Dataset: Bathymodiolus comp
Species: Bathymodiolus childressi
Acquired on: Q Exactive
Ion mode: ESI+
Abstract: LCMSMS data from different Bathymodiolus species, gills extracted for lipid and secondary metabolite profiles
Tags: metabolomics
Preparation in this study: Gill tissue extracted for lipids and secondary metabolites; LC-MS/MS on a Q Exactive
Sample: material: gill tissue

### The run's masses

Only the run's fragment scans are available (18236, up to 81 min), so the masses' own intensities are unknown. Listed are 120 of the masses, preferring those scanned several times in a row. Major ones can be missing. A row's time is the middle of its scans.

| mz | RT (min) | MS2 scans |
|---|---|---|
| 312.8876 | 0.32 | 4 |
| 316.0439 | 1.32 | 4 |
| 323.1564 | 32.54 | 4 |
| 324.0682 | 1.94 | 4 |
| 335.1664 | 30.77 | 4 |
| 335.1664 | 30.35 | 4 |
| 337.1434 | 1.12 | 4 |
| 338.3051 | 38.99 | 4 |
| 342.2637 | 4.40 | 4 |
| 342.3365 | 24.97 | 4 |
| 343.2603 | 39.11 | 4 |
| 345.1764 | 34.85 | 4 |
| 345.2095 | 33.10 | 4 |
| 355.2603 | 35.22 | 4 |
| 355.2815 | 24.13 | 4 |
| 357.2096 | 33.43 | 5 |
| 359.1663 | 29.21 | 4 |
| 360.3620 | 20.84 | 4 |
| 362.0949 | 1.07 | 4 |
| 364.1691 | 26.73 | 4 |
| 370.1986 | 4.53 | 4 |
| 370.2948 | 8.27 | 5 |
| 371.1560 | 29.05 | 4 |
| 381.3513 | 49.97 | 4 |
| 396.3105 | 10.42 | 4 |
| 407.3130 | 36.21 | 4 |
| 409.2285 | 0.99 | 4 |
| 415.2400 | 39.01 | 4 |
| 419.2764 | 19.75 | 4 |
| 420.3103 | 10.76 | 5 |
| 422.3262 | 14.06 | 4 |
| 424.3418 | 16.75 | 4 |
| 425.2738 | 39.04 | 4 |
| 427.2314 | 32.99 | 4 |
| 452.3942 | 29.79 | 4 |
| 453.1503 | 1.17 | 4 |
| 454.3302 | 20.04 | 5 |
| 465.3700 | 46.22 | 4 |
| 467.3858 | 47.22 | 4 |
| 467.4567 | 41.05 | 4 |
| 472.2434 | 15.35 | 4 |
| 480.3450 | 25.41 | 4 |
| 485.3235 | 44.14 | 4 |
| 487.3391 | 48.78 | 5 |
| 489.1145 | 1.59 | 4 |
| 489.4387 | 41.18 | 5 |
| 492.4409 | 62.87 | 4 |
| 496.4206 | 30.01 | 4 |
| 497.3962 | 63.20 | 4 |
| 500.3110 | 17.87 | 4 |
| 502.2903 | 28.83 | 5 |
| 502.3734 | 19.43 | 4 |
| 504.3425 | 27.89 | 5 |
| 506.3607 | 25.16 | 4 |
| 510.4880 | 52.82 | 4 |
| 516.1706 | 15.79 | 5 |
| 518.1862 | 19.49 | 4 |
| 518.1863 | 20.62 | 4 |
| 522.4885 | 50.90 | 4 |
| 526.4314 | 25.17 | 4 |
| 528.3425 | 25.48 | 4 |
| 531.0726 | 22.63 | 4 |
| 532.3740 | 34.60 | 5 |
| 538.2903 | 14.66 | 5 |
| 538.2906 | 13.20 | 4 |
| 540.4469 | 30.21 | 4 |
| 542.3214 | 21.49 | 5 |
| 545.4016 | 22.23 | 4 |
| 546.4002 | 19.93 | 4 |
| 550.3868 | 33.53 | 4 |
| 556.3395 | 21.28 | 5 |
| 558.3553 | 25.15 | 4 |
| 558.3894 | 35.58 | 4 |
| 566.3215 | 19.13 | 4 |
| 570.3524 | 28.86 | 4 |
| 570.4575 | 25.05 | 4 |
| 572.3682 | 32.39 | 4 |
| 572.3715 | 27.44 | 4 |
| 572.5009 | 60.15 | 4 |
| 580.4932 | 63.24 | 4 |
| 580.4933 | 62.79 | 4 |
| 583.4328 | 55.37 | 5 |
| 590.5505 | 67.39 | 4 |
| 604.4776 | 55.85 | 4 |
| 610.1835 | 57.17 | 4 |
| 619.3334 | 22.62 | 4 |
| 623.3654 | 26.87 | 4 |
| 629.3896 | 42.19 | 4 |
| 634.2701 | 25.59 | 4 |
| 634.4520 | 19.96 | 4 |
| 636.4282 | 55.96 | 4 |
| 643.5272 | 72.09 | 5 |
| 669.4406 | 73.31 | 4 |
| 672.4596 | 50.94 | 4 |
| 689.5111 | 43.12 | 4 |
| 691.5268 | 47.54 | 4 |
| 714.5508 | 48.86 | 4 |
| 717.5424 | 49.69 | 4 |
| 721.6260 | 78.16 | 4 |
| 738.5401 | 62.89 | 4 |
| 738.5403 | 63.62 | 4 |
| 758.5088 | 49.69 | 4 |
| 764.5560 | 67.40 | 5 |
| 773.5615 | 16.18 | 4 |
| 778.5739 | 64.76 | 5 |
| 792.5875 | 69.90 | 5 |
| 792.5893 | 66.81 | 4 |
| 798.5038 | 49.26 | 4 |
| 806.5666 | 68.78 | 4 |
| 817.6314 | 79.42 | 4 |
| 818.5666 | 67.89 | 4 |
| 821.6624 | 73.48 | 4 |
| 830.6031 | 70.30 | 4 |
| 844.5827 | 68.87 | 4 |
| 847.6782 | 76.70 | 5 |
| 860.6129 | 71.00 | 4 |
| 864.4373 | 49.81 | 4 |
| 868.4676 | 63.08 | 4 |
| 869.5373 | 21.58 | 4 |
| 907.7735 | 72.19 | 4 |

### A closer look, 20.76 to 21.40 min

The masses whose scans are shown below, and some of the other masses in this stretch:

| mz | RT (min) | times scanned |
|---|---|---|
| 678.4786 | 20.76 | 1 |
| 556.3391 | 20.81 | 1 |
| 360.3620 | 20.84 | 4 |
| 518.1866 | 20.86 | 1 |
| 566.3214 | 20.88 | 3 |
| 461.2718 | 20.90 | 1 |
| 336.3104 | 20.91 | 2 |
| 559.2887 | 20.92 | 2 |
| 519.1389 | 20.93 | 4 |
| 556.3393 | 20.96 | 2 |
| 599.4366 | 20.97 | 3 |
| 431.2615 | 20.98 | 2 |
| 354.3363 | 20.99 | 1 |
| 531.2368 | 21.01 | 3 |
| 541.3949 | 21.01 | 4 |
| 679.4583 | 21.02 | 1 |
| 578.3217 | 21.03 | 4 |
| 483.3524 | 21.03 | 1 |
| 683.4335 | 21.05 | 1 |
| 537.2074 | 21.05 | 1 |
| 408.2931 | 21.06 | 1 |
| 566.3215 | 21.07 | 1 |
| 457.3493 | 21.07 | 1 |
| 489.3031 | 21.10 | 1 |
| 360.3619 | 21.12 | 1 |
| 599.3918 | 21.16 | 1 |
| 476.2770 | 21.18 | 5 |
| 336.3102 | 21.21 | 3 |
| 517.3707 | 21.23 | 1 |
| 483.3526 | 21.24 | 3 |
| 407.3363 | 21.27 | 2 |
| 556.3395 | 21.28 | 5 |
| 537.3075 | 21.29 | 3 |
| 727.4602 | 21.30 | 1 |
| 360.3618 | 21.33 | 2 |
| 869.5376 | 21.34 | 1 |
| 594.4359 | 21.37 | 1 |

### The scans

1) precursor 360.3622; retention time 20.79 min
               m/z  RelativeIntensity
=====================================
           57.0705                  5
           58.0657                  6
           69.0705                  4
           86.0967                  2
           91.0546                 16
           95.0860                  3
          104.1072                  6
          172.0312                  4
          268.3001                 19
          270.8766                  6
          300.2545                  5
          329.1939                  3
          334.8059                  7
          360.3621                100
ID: Likely Cetalkonium, CCCCCCCCCCCCCCCC[N+](C)(C)Cc1ccccc1 or a close isomer (C25H46N, [M]+). Confidence 0.78. Class: Benzene and substituted derivatives.
Peak formulas, by exact mass: 57.0705 C4H9+ | 58.0657 C3H8N+ | 69.0705 C5H9+ | 86.0967 C5H12N+ | 91.0546 C7H7+ | 95.0860 C7H11+ | 268.3001 C18H38N+ (loss of C7H8) | 360.3621 precursor

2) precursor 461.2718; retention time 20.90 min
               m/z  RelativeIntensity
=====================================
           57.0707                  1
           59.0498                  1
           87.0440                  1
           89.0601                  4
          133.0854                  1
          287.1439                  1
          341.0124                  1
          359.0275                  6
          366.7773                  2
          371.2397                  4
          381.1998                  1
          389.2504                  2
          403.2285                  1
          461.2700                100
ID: Fragments with one fitting formula: 89.0601 C4H9O2+, 87.0440 C4H7O2+, 59.0498 C3H7O+. No confident formula. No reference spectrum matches.

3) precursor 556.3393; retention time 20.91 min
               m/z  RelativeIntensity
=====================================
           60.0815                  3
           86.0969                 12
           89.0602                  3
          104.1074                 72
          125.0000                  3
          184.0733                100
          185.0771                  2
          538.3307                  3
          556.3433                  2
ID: [M+H]+ of LPC 21:5, C29H50NO7P (rule-based lipid annotation).
Peak formulas, by exact mass: 86.0969 C5H12N+ | 104.1074 C5H14NO+ | 184.0733 C5H15NO4P+ | 556.3433 precursor

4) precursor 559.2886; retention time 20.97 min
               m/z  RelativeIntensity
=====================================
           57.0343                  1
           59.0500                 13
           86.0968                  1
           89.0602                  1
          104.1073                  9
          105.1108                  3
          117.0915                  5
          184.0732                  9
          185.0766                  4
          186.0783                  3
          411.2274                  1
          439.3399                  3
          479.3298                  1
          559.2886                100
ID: Fragments with one fitting formula: 117.0915 C6H13O2+, 104.1073 C5H14NO+, 89.0602 C4H9O2+, 86.0968 C5H12N+. No confident formula. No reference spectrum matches.

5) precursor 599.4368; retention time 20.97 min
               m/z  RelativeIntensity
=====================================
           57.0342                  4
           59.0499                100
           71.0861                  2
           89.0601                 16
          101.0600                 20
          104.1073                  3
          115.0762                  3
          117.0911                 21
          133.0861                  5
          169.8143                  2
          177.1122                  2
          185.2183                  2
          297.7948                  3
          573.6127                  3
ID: [M+H]+ of C30H62O11; a weak lead is CC(O)COC(C)COC(C)COC(C)COC(C)COCC(C)OCC(C)OCC(C)OCC(C)OCC(C)O or something close to it. Confidence 0.52.
Peak formulas, by exact mass: 57.0342 C3H5O+ | 59.0499 C3H7O+ | 89.0601 C4H9O2+ | 101.0600 C5H9O2+ | 117.0911 C6H13O2+ | 133.0861 C6H13O3+

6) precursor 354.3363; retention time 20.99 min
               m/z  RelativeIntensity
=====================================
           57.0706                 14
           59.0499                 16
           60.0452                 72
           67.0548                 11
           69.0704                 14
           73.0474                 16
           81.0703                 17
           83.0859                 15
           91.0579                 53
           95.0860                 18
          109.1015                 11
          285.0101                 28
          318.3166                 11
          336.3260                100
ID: Tentatively the lipid SPB 22:2;O2 (C22H43NO2, [M+H]+). Confidence 0.54.
Peak formulas, by exact mass: 57.0706 C4H9+ | 59.0499 C3H7O+ | 60.0452 C2H6NO+ | 67.0548 C5H7+ | 69.0704 C5H9+ | 81.0703 C6H9+ | 83.0859 C6H11+ | 95.0860 C7H11+ | 109.1015 C8H13+ | 318.3166 C22H40N+ (loss of 2 H2O) | 336.3260 C22H42NO+ (loss of H2O)

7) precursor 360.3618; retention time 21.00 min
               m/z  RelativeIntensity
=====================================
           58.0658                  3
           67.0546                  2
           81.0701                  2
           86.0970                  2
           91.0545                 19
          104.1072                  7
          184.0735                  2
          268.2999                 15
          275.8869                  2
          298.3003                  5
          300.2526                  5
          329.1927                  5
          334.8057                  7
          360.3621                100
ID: Likely Cetalkonium, CCCCCCCCCCCCCCCC[N+](C)(C)Cc1ccccc1 or a close isomer (C25H46N, [M]+). Confidence 0.78.
Peak formulas, by exact mass: 58.0658 C3H8N+ | 67.0546 C5H7+ | 81.0701 C6H9+ | 86.0970 C5H12N+ | 91.0545 C7H7+ | 268.2999 C18H38N+ (loss of C7H8) | 360.3621 precursor

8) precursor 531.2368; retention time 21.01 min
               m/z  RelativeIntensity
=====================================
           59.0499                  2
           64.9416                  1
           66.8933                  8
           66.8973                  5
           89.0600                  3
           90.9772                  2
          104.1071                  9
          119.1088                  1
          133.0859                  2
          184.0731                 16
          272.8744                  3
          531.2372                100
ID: Fragments with one fitting formula: 133.0859 C6H13O3+, 104.1071 C5H14NO+, 89.0600 C4H9O2+. No confident formula. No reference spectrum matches.

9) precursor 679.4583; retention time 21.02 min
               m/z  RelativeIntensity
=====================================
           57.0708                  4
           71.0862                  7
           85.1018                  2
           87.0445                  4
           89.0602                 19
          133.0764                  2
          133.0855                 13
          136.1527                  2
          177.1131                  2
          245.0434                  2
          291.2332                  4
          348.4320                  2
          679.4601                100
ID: [M+Na]+ of C33H68O12; a weak lead is PPG (11), CC(O)COC(C)COC(C)COC(C)COC(C)COC(C)COC(C)COC(C)COC(C)COC(C)COC(C)CO or something close to it. Another ion of the same compound would help confirm this. Confidence 0.51.
Peak formulas, by exact mass: 57.0708 C4H9+ | 71.0862 C5H11+ | 85.1018 C6H13+ | 87.0445 C4H7O2+ | 89.0602 C4H9O2+ | 133.0855 C6H13O3+ | 177.1131 C8H17O4+ | 291.2332 C19H31O2+ | 679.4601 precursor

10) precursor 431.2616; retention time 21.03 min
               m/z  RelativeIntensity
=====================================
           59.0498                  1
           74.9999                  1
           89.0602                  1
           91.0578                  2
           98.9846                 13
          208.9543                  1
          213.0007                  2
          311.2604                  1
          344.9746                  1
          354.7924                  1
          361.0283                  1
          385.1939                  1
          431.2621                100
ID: Ion C20H40NaO8+, likely [M+Na]+ of C20H40O8; structure open. Another ion of the same compound would help confirm this. Confidence 0.89.
Peak formulas, by exact mass: 59.0498 C3H7O+ | 89.0602 C4H9O2+ | 431.2621 precursor

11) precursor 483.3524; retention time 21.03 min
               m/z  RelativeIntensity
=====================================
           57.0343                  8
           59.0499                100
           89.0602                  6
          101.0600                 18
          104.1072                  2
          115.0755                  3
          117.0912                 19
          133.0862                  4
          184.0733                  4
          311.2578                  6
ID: Tentatively PPG (8), CC(O)COC(C)COC(C)COC(C)COC(C)COC(C)COC(C)COC(C)CO (C24H50O9, [M+H]+). Confidence 0.57. Class: Organooxygen compounds.
Peak formulas, by exact mass: 57.0343 C3H5O+ | 59.0499 C3H7O+ | 89.0602 C4H9O2+ | 101.0600 C5H9O2+ | 117.0912 C6H13O2+ | 133.0862 C6H13O3+
Candidates for C24H50O9 [M+H]+, with the chance of each: PPG (8), CC(O)COC(C)COC(C)COC(C)COC(C)COC(C)COC(C)COC(C)CO, p=0.57 | something else, p=0.43

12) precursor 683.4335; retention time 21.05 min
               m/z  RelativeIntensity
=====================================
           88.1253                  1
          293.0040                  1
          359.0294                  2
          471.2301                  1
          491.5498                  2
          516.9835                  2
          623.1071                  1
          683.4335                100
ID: Tentative composition C35H64NaO11+. Another ion of the same compound would help confirm this.

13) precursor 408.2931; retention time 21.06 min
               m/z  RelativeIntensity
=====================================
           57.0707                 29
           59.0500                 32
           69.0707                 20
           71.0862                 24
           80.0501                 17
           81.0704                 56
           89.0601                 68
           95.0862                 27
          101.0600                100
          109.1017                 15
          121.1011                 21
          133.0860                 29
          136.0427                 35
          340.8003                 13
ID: Fragments with one fitting formula: 133.0860 C6H13O3+, 121.1011 C9H13+, 109.1017 C8H13+, 101.0600 C5H9O2+, 95.0862 C7H11+, 89.0601 C4H9O2+, 81.0704 C6H9+, 80.0501 C5H6N+, 71.0862 C5H11+. No confident formula. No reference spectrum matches.

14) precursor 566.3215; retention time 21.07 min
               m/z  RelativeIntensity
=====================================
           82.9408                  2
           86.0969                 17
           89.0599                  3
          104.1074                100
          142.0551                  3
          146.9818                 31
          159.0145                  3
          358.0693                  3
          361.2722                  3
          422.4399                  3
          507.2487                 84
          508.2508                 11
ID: Probably LPC 20:4, C28H50NO7P, as [M+Na]+. Confidence 0.88.
Peak formulas, by exact mass: 86.0969 C5H12N+ | 104.1074 C5H14NO+ | 146.9818 C2H5NaO4P+ | 507.2487 C25H41NaO7P+ (loss of C3H9N)

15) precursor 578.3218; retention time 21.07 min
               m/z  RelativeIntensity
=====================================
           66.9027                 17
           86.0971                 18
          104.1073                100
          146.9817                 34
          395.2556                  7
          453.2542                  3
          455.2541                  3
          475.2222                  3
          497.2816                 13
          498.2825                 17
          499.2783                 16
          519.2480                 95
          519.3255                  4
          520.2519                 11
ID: Appears at about the same time as scan 3, and the two masses fit one molecule, C29H50NO7P, as [M+H]+ there and [M+Na]+ here. Tentatively the lipid LPC 21:5 (C29H50NO7P, [M+Na]+). Confidence 0.55.
Peak formulas, by exact mass: 86.0971 C5H12N+ | 104.1073 C5H14NO+ | 146.9817 C2H5NaO4P+ | 519.2480 C26H41NaO7P+ (loss of C3H9N)

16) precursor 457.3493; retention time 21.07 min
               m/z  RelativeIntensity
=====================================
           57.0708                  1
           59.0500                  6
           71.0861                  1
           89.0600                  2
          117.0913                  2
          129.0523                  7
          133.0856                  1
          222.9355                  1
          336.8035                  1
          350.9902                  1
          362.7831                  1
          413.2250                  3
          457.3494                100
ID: Fragments with one fitting formula: 117.0913 C6H13O2+, 89.0600 C4H9O2+, 71.0861 C5H11+. No confident formula. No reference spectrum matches.

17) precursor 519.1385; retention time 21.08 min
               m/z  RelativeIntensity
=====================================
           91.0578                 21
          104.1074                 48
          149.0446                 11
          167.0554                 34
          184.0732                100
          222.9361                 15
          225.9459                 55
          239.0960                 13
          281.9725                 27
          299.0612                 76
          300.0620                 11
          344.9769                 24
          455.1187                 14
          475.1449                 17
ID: Likely siloxane background ion. Confidence 0.95.

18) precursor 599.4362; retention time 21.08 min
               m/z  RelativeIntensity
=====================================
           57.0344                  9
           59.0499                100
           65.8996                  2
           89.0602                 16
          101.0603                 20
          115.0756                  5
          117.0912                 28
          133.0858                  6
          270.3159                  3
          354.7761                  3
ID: [M+H]+ of C30H62O11; a weak lead is CC(O)COC(C)COC(C)COC(C)COC(C)COCC(C)OCC(C)OCC(C)OCC(C)OCC(C)O or something close to it. Confidence 0.52.
Peak formulas, by exact mass: 57.0344 C3H5O+ | 59.0499 C3H7O+ | 89.0602 C4H9O2+ | 101.0603 C5H9O2+ | 115.0756 C6H11O2+ | 117.0912 C6H13O2+ | 133.0858 C6H13O3+

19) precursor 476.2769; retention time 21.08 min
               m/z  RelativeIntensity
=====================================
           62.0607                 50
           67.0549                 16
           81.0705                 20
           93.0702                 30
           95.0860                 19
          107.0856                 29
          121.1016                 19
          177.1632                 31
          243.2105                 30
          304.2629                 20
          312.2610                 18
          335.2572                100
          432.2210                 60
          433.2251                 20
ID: The ion is C23H43NO7P+. Confidence 1.00.
Peak formulas, by exact mass: 62.0607 C2H8NO+ | 67.0549 C5H7+ | 81.0705 C6H9+ | 93.0702 C7H9+ | 95.0860 C7H11+ | 107.0856 C8H11+ | 121.1016 C9H13+ | 243.2105 C18H27+

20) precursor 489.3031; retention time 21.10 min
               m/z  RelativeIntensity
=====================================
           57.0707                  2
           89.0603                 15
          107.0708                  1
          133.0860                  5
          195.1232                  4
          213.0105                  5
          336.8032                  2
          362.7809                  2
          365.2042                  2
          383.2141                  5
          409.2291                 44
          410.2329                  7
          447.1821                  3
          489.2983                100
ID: Fragments with one fitting formula: 133.0860 C6H13O3+, 89.0603 C4H9O2+. No confident formula. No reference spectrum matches.

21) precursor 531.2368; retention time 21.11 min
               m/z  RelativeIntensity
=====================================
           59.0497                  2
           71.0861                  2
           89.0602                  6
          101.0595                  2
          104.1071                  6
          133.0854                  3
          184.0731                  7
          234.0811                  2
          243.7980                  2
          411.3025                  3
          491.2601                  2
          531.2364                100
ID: Fragments with one fitting formula: 104.1071 C5H14NO+, 101.0595 C5H9O2+, 89.0602 C4H9O2+, 71.0861 C5H11+, 59.0497 C3H7O+. No confident formula. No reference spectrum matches.

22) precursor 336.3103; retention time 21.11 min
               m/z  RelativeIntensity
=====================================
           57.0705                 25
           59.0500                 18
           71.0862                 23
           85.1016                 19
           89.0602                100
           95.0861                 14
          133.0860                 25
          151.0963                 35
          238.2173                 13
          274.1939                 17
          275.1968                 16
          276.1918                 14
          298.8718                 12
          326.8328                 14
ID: Likely Triethylene Glycol Monododecyl Ether, CCCCCCCCCCCCOCCOCCOCCO or a close isomer (C18H38O4, [M+NH4]+). Confidence 0.72.
Peak formulas, by exact mass: 57.0705 C4H9+ | 59.0500 C3H7O+ | 71.0862 C5H11+ | 85.1016 C6H13+ | 95.0861 C7H11+ | 151.0963 C6H15O4+ | 238.2173 C15H28NO+

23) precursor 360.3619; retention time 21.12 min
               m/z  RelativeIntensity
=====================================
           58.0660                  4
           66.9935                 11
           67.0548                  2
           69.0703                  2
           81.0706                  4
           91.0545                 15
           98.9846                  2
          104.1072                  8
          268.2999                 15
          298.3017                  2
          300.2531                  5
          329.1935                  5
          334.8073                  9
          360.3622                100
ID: Likely Cetalkonium, CCCCCCCCCCCCCCCC[N+](C)(C)Cc1ccccc1 or a close isomer (C25H46N, [M]+). Confidence 0.79.
Peak formulas, by exact mass: 58.0660 C3H8N+ | 67.0548 C5H7+ | 69.0703 C5H9+ | 81.0706 C6H9+ | 91.0545 C7H7+ | 268.2999 C18H38N+ (loss of C7H8) | 360.3622 precursor

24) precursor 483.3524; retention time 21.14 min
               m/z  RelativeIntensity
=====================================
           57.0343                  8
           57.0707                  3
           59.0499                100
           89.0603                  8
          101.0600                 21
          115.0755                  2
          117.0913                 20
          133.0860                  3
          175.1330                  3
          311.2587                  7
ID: Tentatively PPG (8), CC(O)COC(C)COC(C)COC(C)COC(C)COC(C)COC(C)COC(C)CO (C24H50O9, [M+H]+). Confidence 0.57.
Peak formulas, by exact mass: 57.0343 C3H5O+ | 59.0499 C3H7O+ | 89.0603 C4H9O2+ | 101.0600 C5H9O2+ | 117.0913 C6H13O2+
Candidates for C24H50O9 [M+H]+, with the chance of each: PPG (8), CC(O)COC(C)COC(C)COC(C)COC(C)COC(C)COC(C)COC(C)CO, p=0.57 | something else, p=0.43

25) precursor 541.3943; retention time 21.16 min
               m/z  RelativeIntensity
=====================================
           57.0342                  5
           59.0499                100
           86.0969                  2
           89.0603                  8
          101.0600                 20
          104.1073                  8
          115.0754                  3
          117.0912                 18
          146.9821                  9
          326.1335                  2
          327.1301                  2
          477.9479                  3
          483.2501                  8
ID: Tentatively PPG (9), CC(O)COC(C)COC(C)COC(C)COC(C)COC(C)COC(C)COC(C)COC(C)CO (C27H56O10, [M+H]+). Confidence 0.69. Class: Organooxygen compounds.
Peak formulas, by exact mass: 57.0342 C3H5O+ | 59.0499 C3H7O+ | 89.0603 C4H9O2+ | 101.0600 C5H9O2+ | 117.0912 C6H13O2+
Candidates for C27H56O10 [M+H]+, with the chance of each: PPG (9), CC(O)COC(C)COC(C)COC(C)COC(C)COC(C)COC(C)COC(C)COC(C)CO, p=0.69 | something else, p=0.31

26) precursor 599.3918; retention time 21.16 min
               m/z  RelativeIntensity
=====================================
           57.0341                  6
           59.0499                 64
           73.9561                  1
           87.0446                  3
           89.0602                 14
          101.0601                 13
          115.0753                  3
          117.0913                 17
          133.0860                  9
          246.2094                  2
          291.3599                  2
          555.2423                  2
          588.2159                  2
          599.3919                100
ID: Fragments with one fitting formula: 133.0860 C6H13O3+, 117.0913 C6H13O2+, 101.0601 C5H9O2+, 89.0602 C4H9O2+, 57.0341 C3H5O+. No confident formula. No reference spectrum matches.

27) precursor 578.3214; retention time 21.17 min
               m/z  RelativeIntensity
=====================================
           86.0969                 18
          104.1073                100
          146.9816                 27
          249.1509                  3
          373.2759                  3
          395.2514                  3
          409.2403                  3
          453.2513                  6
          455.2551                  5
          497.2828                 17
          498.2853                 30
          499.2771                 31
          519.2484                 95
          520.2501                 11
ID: This mass peaks at the same time as that of scan 3, and together they fit one molecule, C29H50NO7P, as [M+H]+ there and [M+Na]+ here. Tentatively the lipid LPC 21:5 (C29H50NO7P, [M+Na]+). Confidence 0.55.
Peak formulas, by exact mass: 86.0969 C5H12N+ | 104.1073 C5H14NO+ | 146.9816 C2H5NaO4P+ | 455.2551 C22H41NaO6P+ | 519.2484 C26H41NaO7P+ (loss of C3H9N)

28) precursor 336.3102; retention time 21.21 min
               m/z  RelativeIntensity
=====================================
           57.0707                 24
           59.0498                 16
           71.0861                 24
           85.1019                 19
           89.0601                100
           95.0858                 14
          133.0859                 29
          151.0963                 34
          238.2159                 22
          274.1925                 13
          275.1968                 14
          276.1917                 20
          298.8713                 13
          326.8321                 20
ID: Likely Triethylene Glycol Monododecyl Ether, CCCCCCCCCCCCOCCOCCOCCO or a close isomer (C18H38O4, [M+NH4]+). Confidence 0.75.
Peak formulas, by exact mass: 57.0707 C4H9+ | 59.0498 C3H7O+ | 71.0861 C5H11+ | 85.1019 C6H13+ | 95.0858 C7H11+ | 151.0963 C6H15O4+
Candidates for C18H38O4 [M+NH4]+, with the chance of each: Triethylene Glycol Monododecyl Ether, CCCCCCCCCCCCOCCOCCOCCO, p=0.43 | 2-[2-[2-(5-methylundecoxy)ethoxy]ethoxy]ethanol, CCCCCCC(C)CCCCOCCOCCOCCO, p=0.03 | something else, p=0.54

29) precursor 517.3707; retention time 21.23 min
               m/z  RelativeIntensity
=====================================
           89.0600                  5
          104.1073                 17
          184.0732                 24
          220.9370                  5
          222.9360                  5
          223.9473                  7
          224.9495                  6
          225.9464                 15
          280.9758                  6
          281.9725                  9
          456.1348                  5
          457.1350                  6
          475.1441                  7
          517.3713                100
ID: Fragments with one fitting formula: 104.1073 C5H14NO+, 89.0600 C4H9O2+. No confident formula. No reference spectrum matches.

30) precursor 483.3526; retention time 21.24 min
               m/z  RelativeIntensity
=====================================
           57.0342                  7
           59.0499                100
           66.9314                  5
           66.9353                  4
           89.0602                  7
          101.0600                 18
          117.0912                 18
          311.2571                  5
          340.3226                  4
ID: Tentatively PPG (8), CC(O)COC(C)COC(C)COC(C)COC(C)COC(C)COC(C)COC(C)CO (C24H50O9, [M+H]+). Confidence 0.57.
Peak formulas, by exact mass: 57.0342 C3H5O+ | 59.0499 C3H7O+ | 89.0602 C4H9O2+ | 101.0600 C5H9O2+ | 117.0912 C6H13O2+
Candidates for C24H50O9 [M+H]+, with the chance of each: PPG (8), CC(O)COC(C)COC(C)COC(C)COC(C)COC(C)COC(C)COC(C)CO, p=0.57 | something else, p=0.43

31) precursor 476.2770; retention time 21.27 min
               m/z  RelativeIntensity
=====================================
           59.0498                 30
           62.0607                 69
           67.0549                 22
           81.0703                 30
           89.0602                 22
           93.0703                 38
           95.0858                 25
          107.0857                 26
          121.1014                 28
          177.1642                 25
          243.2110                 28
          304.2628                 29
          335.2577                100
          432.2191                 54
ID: The ion is C23H43NO7P+. Confidence 1.00.
Peak formulas, by exact mass: 59.0498 C3H7O+ | 62.0607 C2H8NO+ | 67.0549 C5H7+ | 81.0703 C6H9+ | 89.0602 C4H9O2+ | 93.0703 C7H9+ | 95.0858 C7H11+ | 107.0857 C8H11+ | 121.1014 C9H13+ | 177.1642 C13H21+ | 243.2110 C18H27+

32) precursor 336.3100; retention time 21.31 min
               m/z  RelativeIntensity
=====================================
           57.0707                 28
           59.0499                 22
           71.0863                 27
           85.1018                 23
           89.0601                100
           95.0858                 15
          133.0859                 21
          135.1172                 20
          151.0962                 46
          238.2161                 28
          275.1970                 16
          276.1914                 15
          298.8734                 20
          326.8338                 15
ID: [M+NH4]+ of C18H38O4; a weak lead is Triethylene Glycol Monododecyl Ether, CCCCCCCCCCCCOCCOCCOCCO or something close to it. Confidence 0.53.
Peak formulas, by exact mass: 57.0707 C4H9+ | 59.0499 C3H7O+ | 71.0863 C5H11+ | 85.1018 C6H13+ | 95.0858 C7H11+ | 135.1172 C10H15+ | 151.0962 C6H15O4+

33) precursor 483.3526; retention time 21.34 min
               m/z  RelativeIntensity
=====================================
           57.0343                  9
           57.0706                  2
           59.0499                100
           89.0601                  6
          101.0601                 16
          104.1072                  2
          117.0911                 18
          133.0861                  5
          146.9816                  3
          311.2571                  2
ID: Tentatively PPG (8), CC(O)COC(C)COC(C)COC(C)COC(C)COC(C)COC(C)COC(C)CO (C24H50O9, [M+H]+). Confidence 0.57.
Peak formulas, by exact mass: 57.0343 C3H5O+ | 59.0499 C3H7O+ | 89.0601 C4H9O2+ | 101.0601 C5H9O2+ | 117.0911 C6H13O2+ | 133.0861 C6H13O3+
Candidates for C24H50O9 [M+H]+, with the chance of each: PPG (8), CC(O)COC(C)COC(C)COC(C)COC(C)COC(C)COC(C)COC(C)CO, p=0.57 | something else, p=0.43

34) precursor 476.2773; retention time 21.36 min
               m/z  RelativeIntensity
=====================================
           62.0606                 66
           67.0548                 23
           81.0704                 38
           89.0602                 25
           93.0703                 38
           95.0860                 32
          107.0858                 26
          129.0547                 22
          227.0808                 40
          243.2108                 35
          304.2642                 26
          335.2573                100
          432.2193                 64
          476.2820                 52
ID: The ion is C23H43NO7P+. Confidence 0.99.
Peak formulas, by exact mass: 62.0606 C2H8NO+ | 67.0548 C5H7+ | 81.0704 C6H9+ | 89.0602 C4H9O2+ | 93.0703 C7H9+ | 95.0860 C7H11+ | 107.0858 C8H11+ | 129.0547 C6H9O3+ | 243.2108 C18H27+ | 304.2642 C20H34NO+ | 476.2820 precursor

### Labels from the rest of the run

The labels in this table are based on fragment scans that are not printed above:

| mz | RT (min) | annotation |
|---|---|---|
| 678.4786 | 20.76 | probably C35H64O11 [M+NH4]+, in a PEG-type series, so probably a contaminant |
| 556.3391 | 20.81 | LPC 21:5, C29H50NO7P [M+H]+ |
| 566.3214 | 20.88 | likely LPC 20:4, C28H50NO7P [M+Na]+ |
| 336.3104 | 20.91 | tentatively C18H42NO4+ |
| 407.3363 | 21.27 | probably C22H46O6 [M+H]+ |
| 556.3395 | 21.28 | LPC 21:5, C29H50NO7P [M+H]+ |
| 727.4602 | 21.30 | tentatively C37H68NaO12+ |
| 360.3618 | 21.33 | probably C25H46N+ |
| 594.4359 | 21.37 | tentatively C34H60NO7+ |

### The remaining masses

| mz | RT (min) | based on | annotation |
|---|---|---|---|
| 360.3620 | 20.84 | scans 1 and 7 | likely Cetalkonium or an isomer, C25H46N [M]+, usually a lab contaminant |
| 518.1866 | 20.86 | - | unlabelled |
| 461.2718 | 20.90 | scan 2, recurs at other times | unlabelled (perhaps background, or a peak's tail) |
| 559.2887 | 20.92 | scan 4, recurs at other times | unlabelled (perhaps background, or a peak's tail) |
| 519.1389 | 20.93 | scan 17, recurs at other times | probably a siloxane background ion (perhaps background, or a peak's tail) |
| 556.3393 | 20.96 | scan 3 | LPC 21:5, C29H50NO7P [M+H]+ |
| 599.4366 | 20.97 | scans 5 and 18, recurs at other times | tentatively CC(O)COC(C)COC(C)COC(C)COC(C)COCC(C)OCC(C)OCC(C)OCC(C)OCC(C)O or an isomer, C30H62O11 [M+H]+, usually a lab contaminant (perhaps background, or a peak's tail) |
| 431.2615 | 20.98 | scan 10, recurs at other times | probably C20H40O8 [M+Na]+ (perhaps background, or a peak's tail) |
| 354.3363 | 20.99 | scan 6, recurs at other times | tentatively SPB 22:2;O2, C22H43NO2 [M+H]+ (perhaps background, or a peak's tail) |
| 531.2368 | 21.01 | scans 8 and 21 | unlabelled |
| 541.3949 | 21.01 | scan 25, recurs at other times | tentatively PPG (9), C27H56O10 [M+H]+, usually a lab contaminant (perhaps background, or a peak's tail) |
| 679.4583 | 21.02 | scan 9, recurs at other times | tentatively PPG (11) or an isomer, C33H68O12 [M+Na]+, usually a lab contaminant (perhaps background, or a peak's tail) |
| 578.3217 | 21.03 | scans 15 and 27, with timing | probably [M+Na]+ of the molecule that gives 556.3393 (LPC 21:5) |
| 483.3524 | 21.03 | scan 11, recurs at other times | tentatively PPG (8), C24H50O9 [M+H]+, usually a lab contaminant (perhaps background, or a peak's tail) |
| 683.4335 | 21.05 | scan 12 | tentatively C35H64NaO11+ |
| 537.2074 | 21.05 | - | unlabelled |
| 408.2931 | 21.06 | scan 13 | unlabelled |
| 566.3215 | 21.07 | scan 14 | likely LPC 20:4, C28H50NO7P [M+Na]+ |
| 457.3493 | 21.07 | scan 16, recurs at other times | unlabelled (perhaps background, or a peak's tail) |
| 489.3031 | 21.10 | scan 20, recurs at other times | unlabelled (perhaps background, or a peak's tail) |
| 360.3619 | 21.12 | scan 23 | likely Cetalkonium or an isomer, C25H46N [M]+, usually a lab contaminant |
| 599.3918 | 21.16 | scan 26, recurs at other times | unlabelled (perhaps background, or a peak's tail) |
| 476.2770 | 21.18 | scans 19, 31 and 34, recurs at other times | C23H43NO7P+ (perhaps background, or a peak's tail) |
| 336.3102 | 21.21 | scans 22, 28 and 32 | likely Triethylene Glycol Monododecyl Ether or an isomer, C18H38O4 [M+NH4]+, usually a lab contaminant |
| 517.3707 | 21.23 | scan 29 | unlabelled |
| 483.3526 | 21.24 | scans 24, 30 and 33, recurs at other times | tentatively PPG (8), C24H50O9 [M+H]+, usually a lab contaminant (perhaps background, or a peak's tail) |
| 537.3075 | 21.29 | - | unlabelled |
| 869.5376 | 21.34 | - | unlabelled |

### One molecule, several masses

- At 20.96 min, 2 masses probably come from one molecule, LPC 21:5 (C29H50NO7P): 556.3393 [M+H]+ and 578.3217 [M+Na]+.